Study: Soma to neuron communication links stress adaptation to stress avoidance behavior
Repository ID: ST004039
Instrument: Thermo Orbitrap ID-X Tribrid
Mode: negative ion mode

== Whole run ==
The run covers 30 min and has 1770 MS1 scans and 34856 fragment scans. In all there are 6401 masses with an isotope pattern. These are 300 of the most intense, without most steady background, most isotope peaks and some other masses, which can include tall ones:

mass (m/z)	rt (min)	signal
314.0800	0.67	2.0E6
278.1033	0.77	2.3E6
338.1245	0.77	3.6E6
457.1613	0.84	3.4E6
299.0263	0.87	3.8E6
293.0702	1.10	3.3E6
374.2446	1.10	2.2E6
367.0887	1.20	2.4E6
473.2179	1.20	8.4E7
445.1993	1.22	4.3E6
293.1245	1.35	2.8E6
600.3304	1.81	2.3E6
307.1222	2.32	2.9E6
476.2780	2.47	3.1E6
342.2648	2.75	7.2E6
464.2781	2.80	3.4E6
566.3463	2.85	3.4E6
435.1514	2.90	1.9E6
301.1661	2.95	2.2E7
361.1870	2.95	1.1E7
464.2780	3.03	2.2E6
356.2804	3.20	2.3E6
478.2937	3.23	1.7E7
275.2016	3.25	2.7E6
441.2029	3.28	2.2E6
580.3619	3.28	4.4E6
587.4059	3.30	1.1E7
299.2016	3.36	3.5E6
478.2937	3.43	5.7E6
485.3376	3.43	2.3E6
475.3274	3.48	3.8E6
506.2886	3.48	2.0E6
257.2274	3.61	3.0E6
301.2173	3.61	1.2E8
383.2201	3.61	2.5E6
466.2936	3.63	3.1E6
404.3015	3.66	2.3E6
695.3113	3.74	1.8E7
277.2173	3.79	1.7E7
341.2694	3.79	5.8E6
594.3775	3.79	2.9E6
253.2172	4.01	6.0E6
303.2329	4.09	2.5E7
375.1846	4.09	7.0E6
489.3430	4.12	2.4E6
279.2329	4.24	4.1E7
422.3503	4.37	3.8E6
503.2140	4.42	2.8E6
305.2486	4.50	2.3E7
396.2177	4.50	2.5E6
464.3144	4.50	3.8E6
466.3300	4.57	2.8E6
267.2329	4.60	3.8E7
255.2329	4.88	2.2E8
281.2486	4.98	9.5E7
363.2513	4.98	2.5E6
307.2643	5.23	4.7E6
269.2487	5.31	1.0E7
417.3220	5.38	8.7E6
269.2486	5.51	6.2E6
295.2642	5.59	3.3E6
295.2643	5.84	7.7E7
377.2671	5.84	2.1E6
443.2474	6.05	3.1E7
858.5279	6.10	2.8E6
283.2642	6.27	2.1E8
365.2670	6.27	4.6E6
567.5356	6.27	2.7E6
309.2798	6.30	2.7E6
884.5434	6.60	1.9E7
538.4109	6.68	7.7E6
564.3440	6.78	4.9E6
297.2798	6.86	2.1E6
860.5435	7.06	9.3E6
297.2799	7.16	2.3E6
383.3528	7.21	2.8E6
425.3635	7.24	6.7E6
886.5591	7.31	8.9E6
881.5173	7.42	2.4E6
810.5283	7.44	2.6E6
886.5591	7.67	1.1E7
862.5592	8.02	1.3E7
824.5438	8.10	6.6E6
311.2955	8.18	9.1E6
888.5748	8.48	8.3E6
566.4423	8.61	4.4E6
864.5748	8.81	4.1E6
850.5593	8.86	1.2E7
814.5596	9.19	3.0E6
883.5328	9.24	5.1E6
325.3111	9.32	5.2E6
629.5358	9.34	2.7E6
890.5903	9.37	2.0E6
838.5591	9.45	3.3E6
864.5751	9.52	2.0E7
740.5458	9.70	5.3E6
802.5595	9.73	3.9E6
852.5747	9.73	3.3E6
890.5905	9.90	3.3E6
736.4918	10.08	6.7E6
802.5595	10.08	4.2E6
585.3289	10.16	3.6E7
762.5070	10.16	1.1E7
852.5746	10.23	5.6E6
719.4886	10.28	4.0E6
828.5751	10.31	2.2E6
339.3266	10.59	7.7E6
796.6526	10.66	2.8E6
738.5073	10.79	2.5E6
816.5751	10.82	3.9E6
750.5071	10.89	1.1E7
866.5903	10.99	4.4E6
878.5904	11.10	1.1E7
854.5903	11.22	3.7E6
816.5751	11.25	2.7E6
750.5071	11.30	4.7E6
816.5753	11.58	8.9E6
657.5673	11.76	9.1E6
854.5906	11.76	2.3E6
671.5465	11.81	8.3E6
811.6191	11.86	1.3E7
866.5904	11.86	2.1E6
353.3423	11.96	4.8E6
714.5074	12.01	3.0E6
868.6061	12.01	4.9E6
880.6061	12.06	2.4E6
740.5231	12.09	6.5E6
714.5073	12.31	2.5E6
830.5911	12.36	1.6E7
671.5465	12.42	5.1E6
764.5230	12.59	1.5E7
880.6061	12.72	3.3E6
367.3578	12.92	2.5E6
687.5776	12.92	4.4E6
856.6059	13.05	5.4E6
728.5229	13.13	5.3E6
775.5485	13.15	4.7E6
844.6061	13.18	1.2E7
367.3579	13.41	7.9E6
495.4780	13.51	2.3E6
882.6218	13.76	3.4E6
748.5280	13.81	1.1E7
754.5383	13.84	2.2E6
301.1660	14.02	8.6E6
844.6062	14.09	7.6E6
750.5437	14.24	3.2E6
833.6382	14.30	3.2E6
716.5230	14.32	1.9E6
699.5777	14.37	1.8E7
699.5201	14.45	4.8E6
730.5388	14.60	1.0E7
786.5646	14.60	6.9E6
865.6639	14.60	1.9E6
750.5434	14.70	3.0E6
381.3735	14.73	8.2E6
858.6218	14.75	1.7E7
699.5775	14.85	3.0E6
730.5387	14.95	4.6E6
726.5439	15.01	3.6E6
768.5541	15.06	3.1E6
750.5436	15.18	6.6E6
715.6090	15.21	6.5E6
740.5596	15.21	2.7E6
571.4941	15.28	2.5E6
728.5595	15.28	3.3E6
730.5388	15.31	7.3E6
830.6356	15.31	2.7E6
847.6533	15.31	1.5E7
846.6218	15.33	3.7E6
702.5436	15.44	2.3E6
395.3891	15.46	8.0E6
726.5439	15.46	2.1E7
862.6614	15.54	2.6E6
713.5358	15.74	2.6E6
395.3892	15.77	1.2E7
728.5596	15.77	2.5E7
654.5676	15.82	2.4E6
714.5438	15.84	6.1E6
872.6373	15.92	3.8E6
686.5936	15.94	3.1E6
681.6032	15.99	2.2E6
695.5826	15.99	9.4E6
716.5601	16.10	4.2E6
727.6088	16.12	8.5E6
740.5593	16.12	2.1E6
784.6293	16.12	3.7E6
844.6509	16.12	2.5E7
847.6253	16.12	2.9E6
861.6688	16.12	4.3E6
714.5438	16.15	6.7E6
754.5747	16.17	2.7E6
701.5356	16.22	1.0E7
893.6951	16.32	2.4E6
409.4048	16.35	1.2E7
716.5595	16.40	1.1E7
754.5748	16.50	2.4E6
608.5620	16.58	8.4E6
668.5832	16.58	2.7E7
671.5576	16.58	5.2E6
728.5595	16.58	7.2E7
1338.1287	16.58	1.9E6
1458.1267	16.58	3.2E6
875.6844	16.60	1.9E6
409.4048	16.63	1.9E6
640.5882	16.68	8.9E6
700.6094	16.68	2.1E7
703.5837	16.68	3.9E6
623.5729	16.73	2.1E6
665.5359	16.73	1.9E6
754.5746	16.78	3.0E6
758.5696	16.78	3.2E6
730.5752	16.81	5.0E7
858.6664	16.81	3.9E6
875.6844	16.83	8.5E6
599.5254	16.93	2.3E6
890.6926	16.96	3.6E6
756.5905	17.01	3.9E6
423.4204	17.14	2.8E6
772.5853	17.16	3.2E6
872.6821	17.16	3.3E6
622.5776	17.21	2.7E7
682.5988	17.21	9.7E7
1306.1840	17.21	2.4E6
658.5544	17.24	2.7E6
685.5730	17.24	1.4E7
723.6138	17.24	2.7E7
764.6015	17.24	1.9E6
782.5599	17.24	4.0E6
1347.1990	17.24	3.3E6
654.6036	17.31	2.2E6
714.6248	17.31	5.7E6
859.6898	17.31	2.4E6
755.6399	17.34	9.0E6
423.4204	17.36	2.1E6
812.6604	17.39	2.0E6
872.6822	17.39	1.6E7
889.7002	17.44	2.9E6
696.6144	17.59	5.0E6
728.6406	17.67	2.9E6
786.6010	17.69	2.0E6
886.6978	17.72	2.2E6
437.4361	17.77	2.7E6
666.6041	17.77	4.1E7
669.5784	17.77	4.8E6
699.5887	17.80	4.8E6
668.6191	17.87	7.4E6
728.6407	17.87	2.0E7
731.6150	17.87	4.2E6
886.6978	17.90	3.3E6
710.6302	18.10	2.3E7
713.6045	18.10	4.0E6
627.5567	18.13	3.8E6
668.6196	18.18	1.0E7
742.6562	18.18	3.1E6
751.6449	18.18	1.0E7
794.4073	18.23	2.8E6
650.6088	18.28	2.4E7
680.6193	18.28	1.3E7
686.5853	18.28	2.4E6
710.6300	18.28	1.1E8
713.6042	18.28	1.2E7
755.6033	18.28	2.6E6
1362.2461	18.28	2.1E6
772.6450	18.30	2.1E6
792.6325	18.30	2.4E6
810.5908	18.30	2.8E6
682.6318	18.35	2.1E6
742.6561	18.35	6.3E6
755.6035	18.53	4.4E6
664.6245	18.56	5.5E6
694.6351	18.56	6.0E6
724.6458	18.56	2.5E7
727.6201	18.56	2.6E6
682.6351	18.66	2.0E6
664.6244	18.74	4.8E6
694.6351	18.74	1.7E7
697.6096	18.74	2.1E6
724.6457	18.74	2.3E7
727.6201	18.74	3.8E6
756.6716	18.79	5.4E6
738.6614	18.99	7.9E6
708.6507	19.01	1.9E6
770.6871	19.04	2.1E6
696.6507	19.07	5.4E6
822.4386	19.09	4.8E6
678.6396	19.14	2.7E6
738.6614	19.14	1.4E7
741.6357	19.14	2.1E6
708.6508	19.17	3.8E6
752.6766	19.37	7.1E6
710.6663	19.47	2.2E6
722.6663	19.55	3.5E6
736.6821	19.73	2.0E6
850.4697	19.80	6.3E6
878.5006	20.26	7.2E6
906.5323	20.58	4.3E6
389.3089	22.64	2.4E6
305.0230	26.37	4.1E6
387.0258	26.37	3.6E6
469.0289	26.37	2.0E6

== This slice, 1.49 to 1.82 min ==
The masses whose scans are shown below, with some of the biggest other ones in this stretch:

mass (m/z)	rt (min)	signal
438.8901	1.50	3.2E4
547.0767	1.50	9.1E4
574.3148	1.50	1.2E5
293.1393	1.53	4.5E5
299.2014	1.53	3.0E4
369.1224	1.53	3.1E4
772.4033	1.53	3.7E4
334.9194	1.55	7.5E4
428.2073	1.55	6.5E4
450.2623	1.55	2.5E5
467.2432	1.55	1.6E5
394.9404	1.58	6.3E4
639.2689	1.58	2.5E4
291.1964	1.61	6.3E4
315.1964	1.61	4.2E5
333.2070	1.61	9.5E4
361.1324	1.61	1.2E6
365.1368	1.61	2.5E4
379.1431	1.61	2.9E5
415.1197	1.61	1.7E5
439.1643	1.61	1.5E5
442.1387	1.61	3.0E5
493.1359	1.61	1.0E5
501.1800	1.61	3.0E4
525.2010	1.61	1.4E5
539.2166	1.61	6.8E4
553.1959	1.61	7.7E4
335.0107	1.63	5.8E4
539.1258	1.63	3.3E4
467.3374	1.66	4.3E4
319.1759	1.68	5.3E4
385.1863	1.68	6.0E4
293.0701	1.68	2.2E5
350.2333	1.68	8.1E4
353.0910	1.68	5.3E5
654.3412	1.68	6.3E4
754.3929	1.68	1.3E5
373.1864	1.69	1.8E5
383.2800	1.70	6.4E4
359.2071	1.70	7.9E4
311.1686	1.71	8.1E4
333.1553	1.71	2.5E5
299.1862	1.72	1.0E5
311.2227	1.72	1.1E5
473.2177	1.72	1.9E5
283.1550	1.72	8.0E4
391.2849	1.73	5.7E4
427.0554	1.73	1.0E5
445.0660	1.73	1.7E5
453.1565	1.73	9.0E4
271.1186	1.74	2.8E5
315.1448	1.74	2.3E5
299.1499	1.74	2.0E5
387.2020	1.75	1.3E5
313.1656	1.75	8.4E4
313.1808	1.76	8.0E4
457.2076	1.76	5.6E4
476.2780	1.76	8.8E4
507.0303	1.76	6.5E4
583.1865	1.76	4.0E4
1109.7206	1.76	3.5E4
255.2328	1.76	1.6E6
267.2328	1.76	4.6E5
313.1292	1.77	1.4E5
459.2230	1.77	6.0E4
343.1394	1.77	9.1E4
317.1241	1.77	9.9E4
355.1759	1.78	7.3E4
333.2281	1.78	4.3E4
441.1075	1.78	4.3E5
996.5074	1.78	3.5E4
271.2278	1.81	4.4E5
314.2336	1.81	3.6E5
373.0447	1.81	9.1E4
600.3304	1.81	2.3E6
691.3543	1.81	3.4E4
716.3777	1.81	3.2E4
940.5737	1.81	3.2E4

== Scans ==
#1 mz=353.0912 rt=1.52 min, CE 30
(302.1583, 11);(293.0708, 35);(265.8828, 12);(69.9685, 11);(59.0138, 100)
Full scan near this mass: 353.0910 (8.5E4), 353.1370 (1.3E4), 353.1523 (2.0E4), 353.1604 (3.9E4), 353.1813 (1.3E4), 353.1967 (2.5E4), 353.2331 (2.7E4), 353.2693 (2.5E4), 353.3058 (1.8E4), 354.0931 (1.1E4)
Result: Mass differences fit C2H4O2 to 293.0708. Tentative formulas, best first: C13H21O9S-, score 0.66; C13H23O7P2-, score 0.10. If C13H21O9S-: fragments: 293.0708 C11H17O7S-, 59.0138 C2H3O2-. The spectrum may be mixed.

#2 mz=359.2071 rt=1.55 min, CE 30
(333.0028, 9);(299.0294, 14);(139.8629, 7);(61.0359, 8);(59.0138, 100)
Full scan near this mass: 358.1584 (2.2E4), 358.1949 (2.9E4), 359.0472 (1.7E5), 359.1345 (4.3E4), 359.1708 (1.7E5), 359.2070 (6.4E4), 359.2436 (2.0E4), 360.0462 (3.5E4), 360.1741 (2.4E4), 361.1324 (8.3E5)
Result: Ion formula probably C18H31O7-. Estimated probability 0.83. The spectrum may be mixed.
Peaks: 59.0138 = C2H3O2-

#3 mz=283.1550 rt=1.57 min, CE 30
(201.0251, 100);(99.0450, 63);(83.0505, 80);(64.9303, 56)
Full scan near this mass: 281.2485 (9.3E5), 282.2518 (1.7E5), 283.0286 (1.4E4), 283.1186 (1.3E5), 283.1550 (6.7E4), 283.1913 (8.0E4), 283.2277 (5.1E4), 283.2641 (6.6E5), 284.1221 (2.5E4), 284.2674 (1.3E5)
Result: Ion formula probably C15H23O5-. The spectrum may be mixed.

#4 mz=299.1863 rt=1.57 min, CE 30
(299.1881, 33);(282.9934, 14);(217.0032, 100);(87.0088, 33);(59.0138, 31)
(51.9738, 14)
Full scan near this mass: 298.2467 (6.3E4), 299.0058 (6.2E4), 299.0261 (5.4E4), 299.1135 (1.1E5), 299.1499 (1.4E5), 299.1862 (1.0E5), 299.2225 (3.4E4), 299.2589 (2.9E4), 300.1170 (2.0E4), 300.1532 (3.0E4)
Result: Ion formula probably C16H27O5-. This ion alone may not settle the call. The spectrum may be mixed.

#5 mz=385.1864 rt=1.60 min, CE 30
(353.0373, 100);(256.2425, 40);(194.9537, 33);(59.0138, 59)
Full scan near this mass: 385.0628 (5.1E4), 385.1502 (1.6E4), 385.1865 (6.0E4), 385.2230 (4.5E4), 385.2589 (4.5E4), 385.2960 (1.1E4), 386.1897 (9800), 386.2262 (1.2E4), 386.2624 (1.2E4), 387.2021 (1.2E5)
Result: Ion formula probably C19H29O8-. A better scan would help confirm this. Much of the strong signal is not assigned to this ion. The spectrum may be mixed.

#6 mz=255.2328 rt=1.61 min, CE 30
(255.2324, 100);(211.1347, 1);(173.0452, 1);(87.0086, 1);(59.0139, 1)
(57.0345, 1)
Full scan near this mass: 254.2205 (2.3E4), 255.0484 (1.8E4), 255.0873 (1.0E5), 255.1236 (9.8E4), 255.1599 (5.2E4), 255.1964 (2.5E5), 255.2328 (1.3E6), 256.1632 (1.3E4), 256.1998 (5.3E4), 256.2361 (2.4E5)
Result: Ion formula probably C16H31O2-. A better scan would help confirm this.

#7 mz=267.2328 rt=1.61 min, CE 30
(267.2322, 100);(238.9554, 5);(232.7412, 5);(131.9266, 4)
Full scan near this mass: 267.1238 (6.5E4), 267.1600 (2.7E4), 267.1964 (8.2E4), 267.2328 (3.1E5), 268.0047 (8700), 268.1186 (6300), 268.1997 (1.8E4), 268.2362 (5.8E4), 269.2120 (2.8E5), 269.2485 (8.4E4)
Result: Composition C17H31O2-; not identified further. A better scan would help confirm this.

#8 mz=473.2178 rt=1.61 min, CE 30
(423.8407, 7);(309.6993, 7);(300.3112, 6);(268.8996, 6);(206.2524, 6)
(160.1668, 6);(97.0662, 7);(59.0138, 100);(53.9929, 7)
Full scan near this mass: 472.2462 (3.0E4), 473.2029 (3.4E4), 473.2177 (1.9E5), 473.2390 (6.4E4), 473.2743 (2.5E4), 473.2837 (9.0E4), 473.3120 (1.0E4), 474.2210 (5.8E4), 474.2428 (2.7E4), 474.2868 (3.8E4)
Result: Ion formula probably C26H33O8-. A better scan would help confirm this. Estimated probability 0.79. The spectrum may be mixed.
Peaks: 97.0662 = C6H9O- | 59.0138 = C2H3O2-

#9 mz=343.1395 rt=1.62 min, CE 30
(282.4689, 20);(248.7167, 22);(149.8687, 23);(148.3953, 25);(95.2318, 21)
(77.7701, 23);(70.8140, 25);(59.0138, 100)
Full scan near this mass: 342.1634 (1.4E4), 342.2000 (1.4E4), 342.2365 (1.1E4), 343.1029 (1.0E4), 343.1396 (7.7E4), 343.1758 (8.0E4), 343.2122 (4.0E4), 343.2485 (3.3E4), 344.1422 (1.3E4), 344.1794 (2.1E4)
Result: Composition C16H23O8-; not identified further. Much of the strong signal is not assigned to this ion. The spectrum may be mixed.

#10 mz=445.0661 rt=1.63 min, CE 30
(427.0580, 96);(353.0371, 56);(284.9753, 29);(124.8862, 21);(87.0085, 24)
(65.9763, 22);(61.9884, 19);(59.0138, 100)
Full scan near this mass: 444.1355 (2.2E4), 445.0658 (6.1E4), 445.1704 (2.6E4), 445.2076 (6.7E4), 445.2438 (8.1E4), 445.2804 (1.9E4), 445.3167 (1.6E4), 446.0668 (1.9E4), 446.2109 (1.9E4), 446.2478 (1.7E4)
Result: Unknown. The spectrum may be mixed.

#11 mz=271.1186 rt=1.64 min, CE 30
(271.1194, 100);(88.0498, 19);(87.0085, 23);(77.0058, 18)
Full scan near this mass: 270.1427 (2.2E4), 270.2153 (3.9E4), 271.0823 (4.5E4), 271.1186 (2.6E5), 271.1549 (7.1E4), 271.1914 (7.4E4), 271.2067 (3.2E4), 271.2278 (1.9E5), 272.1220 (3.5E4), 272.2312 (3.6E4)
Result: Composition C13H19O6-; not identified further. A better scan would help confirm this. The spectrum may be mixed.

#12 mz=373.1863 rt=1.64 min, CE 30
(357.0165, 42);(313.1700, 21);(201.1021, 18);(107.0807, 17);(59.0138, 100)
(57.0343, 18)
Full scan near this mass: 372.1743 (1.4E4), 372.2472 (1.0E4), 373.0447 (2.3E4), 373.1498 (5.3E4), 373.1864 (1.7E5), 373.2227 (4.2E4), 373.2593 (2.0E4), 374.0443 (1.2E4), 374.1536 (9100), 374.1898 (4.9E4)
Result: Ion formula probably C18H29O8-. A better scan would help confirm this. Estimated probability 0.84.
Peaks: 59.0138 = C2H3O2- | 57.0343 = C3H5O-

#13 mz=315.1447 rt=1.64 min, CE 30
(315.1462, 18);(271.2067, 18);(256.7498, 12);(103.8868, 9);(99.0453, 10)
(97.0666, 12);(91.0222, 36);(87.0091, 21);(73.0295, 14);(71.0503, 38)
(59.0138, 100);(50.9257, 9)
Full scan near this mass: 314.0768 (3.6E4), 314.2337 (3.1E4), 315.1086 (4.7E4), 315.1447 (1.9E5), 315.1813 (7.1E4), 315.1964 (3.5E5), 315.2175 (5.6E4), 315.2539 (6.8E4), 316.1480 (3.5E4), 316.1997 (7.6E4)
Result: Ion formula probably C15H23O7-. A better scan would help confirm this. Estimated probability 0.86. The spectrum may be mixed.
Peaks: 315.1462 = C15H23O7- (precursor) | 99.0453 = C5H7O2- | 97.0666 = C6H9O- | 87.0091 = C3H3O3- | 73.0295 = C3H5O2- | 71.0503 = C4H7O- | 59.0138 = C2H3O2-

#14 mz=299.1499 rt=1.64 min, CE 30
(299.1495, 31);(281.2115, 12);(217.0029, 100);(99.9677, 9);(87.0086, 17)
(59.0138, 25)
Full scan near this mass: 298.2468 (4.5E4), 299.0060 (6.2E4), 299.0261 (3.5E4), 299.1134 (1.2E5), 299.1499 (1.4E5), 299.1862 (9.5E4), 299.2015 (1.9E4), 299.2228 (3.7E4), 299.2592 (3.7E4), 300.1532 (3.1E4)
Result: Ion formula probably C15H23O6-. This ion alone may not settle the call. The spectrum may be mixed.

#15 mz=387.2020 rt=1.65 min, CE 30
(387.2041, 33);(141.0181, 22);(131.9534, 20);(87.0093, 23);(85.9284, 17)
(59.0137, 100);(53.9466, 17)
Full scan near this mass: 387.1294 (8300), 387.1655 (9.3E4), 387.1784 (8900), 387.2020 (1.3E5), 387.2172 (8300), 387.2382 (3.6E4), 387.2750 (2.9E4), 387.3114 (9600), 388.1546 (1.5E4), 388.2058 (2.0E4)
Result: Ion formula probably C19H31O8-. A better scan would help confirm this. Estimated probability 0.82. The spectrum may be mixed.
Peaks: 387.2041 = C19H31O8- (precursor) | 87.0093 = C3H3O3- | 59.0137 = C2H3O2-

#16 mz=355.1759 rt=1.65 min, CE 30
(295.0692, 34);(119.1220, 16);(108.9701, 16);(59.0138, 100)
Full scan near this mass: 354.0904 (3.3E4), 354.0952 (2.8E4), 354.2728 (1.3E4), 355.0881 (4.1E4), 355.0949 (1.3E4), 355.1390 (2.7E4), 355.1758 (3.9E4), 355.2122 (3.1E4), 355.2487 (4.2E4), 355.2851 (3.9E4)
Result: Ion formula probably C18H27O7-. Estimated probability 0.80. The spectrum may be mixed.
Peaks: 59.0138 = C2H3O2-

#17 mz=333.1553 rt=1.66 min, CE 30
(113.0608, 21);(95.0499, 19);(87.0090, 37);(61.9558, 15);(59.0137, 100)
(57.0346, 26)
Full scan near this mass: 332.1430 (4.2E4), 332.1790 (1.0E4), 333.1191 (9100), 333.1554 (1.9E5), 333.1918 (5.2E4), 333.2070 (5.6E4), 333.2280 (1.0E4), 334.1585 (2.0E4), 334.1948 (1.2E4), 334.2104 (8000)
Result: Composition C15H25O8-; not identified further. Estimated probability 0.98.
Peaks: 113.0608 = C6H9O2- | 95.0499 = C6H7O- | 87.0090 = C3H3O3- | 59.0137 = C2H3O2- | 57.0346 = C3H5O-

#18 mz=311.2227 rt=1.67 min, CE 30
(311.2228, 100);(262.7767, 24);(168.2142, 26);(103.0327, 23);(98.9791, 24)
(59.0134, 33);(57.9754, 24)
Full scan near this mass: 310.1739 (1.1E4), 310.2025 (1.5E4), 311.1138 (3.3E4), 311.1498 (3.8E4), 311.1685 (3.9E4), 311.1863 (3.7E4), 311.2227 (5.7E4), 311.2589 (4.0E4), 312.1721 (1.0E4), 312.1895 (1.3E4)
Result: Ion formula probably C18H31O4-. A better scan would help confirm this. The spectrum may be mixed.

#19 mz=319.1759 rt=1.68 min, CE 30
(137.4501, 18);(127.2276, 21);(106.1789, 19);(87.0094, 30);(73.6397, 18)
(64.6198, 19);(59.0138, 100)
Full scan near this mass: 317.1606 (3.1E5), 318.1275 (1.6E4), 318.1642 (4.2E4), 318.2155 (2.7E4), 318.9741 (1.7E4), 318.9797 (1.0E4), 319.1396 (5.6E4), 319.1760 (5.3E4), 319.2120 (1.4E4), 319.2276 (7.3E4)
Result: Composition C15H27O7-; not identified further. A better scan would help confirm this. Estimated probability 0.96. The spectrum may be mixed.
Peaks: 87.0094 = C3H3O3- | 59.0138 = C2H3O2-

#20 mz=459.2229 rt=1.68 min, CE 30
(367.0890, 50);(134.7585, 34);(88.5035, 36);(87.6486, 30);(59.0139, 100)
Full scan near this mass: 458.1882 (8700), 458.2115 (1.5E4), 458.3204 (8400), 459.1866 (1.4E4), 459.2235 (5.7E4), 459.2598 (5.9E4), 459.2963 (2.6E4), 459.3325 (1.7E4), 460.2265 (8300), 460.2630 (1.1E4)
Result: Ion formula probably C22H35O10-. A better scan would help confirm this. Much of the strong signal is not assigned to this ion. The spectrum may be mixed.

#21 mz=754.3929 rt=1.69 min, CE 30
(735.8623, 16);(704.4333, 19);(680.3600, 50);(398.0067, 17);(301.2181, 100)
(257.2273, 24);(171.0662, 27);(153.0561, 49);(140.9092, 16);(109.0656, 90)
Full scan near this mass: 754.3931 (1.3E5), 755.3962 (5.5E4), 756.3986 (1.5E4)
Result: Not annotated.

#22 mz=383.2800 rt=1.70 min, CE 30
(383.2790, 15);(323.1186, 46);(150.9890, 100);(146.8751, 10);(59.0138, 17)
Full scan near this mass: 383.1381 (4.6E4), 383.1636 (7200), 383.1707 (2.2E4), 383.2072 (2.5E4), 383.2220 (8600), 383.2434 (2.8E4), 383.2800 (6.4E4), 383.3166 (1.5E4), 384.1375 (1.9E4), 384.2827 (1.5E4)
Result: Ion formula probably C22H39O5-. A better scan would help confirm this. Much of the strong signal is not assigned to this ion. The spectrum may be mixed.

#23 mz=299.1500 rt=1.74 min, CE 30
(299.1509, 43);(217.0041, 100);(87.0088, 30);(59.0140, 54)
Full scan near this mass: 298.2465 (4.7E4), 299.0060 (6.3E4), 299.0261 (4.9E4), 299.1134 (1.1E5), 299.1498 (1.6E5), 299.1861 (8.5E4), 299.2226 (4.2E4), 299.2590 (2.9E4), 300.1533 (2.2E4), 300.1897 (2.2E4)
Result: Composition C15H23O6-; not identified further. This ion alone may not settle the call. The spectrum may be mixed.

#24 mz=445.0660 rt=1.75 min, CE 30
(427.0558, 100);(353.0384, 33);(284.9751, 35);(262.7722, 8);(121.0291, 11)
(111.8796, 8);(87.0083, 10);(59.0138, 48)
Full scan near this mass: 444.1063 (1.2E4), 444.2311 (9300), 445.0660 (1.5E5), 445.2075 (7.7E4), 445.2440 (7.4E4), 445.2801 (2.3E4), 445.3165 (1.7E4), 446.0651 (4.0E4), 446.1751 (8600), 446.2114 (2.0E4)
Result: Reads as metal adduct ion. Estimated probability 0.51. The spectrum may be mixed.

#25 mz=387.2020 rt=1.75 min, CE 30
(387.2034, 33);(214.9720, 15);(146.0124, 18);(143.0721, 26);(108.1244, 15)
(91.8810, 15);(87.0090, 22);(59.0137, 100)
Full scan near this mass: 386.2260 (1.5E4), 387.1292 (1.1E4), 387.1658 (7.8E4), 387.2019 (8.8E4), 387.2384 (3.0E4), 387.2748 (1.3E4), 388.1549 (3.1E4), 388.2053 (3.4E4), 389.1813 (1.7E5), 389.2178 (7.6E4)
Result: Composition C19H31O8-; not identified further. Estimated probability 0.99.
Peaks: 387.2034 = C19H31O8- (precursor) | 143.0721 = C7H11O3- | 87.0090 = C3H3O3- | 59.0137 = C2H3O2-

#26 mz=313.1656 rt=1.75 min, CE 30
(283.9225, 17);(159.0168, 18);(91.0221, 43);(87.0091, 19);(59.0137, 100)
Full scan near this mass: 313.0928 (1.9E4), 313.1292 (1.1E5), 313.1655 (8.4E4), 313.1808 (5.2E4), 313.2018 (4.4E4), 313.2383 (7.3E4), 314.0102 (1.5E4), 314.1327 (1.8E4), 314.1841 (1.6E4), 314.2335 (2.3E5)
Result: Ion formula probably C16H25O6-. Estimated probability 0.78. The spectrum may be mixed.
Peaks: 87.0091 = C3H3O3- | 59.0137 = C2H3O2-

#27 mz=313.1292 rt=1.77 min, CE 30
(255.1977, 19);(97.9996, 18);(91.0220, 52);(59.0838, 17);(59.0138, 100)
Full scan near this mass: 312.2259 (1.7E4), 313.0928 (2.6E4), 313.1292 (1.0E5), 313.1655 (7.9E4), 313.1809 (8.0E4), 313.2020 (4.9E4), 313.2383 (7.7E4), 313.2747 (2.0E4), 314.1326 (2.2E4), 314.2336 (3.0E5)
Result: Ion formula probably C15H21O7-. A better scan would help confirm this. The spectrum may be mixed.

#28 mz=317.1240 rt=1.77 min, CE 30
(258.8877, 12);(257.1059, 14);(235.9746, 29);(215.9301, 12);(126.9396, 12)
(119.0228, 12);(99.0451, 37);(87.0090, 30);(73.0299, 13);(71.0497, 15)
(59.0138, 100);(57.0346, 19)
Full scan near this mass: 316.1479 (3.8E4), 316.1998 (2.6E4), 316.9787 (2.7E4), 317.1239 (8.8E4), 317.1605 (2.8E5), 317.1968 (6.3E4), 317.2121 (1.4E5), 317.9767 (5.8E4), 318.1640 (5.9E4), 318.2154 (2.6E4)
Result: Composition C14H21O8-; not identified further. A better scan would help confirm this. Estimated probability 0.95. The spectrum may be mixed.
Peaks: 99.0451 = C5H7O2- | 87.0090 = C3H3O3- | 73.0299 = C3H5O2- | 71.0497 = C4H7O- | 59.0138 = C2H3O2- | 57.0346 = C3H5O-

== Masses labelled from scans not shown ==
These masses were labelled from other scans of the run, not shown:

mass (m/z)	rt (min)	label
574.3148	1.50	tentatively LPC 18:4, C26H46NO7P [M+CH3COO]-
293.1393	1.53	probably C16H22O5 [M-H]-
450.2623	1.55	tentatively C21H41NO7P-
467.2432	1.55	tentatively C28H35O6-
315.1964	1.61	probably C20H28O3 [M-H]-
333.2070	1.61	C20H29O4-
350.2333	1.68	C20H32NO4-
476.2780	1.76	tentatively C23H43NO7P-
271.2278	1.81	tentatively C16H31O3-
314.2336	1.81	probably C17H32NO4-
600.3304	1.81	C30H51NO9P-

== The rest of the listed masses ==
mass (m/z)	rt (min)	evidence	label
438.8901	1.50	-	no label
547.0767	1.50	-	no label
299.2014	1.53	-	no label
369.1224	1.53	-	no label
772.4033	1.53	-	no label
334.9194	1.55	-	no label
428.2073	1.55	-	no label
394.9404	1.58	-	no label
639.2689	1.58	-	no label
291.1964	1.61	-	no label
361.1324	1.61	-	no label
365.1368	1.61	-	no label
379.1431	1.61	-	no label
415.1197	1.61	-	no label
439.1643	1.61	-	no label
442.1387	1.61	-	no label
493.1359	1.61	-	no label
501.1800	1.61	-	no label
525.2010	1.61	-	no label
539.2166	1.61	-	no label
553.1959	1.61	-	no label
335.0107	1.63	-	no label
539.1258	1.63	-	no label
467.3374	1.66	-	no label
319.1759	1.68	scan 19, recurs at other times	probably C15H27O7- (the spectrum may be mixed) (perhaps background, or a peak's tail)
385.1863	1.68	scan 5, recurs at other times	tentatively C19H29O8- (the spectrum may be mixed) (perhaps background, or a peak's tail)
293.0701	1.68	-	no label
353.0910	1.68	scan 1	no label
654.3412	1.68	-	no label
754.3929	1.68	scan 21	no label
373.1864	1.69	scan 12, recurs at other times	tentatively C18H29O8- (perhaps background, or a peak's tail)
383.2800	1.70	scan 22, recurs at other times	tentatively C22H39O5- (the spectrum may be mixed) (perhaps background, or a peak's tail)
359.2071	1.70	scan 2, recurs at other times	tentatively C18H31O7- (the spectrum may be mixed) (perhaps background, or a peak's tail)
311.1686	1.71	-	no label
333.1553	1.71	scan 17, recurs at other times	C15H25O8- (perhaps background, or a peak's tail)
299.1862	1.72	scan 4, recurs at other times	tentatively C16H27O5- (the spectrum may be mixed) (perhaps background, or a peak's tail)
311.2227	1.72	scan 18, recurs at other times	tentatively C18H31O4- (the spectrum may be mixed) (perhaps background, or a peak's tail)
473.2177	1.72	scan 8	tentatively C26H33O8- (the spectrum may be mixed)
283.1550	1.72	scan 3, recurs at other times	tentatively C15H23O5- (the spectrum may be mixed) (perhaps background, or a peak's tail)
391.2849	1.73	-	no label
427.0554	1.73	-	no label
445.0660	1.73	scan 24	probably a metal adduct ion
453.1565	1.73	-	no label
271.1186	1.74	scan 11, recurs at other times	probably C13H19O6- (the spectrum may be mixed) (perhaps background, or a peak's tail)
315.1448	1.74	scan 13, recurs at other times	tentatively C15H23O7- (the spectrum may be mixed) (perhaps background, or a peak's tail)
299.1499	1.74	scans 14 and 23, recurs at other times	tentatively C15H23O6- (the spectrum may be mixed) (perhaps background, or a peak's tail)
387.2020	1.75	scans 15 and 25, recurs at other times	tentatively C19H31O8- (the spectrum may be mixed) (perhaps background, or a peak's tail)
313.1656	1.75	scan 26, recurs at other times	tentatively C16H25O6- (the spectrum may be mixed) (perhaps background, or a peak's tail)
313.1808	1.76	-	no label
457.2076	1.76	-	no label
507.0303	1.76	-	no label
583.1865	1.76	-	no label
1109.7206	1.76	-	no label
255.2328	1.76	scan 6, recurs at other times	tentatively C16H31O2- (perhaps background, or a peak's tail)
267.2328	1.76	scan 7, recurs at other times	probably C17H31O2- (perhaps background, or a peak's tail)
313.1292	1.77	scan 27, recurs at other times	tentatively C15H21O7- (the spectrum may be mixed) (perhaps background, or a peak's tail)
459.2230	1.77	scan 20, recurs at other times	tentatively C22H35O10- (the spectrum may be mixed) (perhaps background, or a peak's tail)
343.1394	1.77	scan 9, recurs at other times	probably C16H23O8- (the spectrum may be mixed) (perhaps background, or a peak's tail)
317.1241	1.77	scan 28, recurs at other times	probably C14H21O8- (the spectrum may be mixed) (perhaps background, or a peak's tail)
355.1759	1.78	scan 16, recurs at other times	tentatively C18H27O7- (the spectrum may be mixed) (perhaps background, or a peak's tail)
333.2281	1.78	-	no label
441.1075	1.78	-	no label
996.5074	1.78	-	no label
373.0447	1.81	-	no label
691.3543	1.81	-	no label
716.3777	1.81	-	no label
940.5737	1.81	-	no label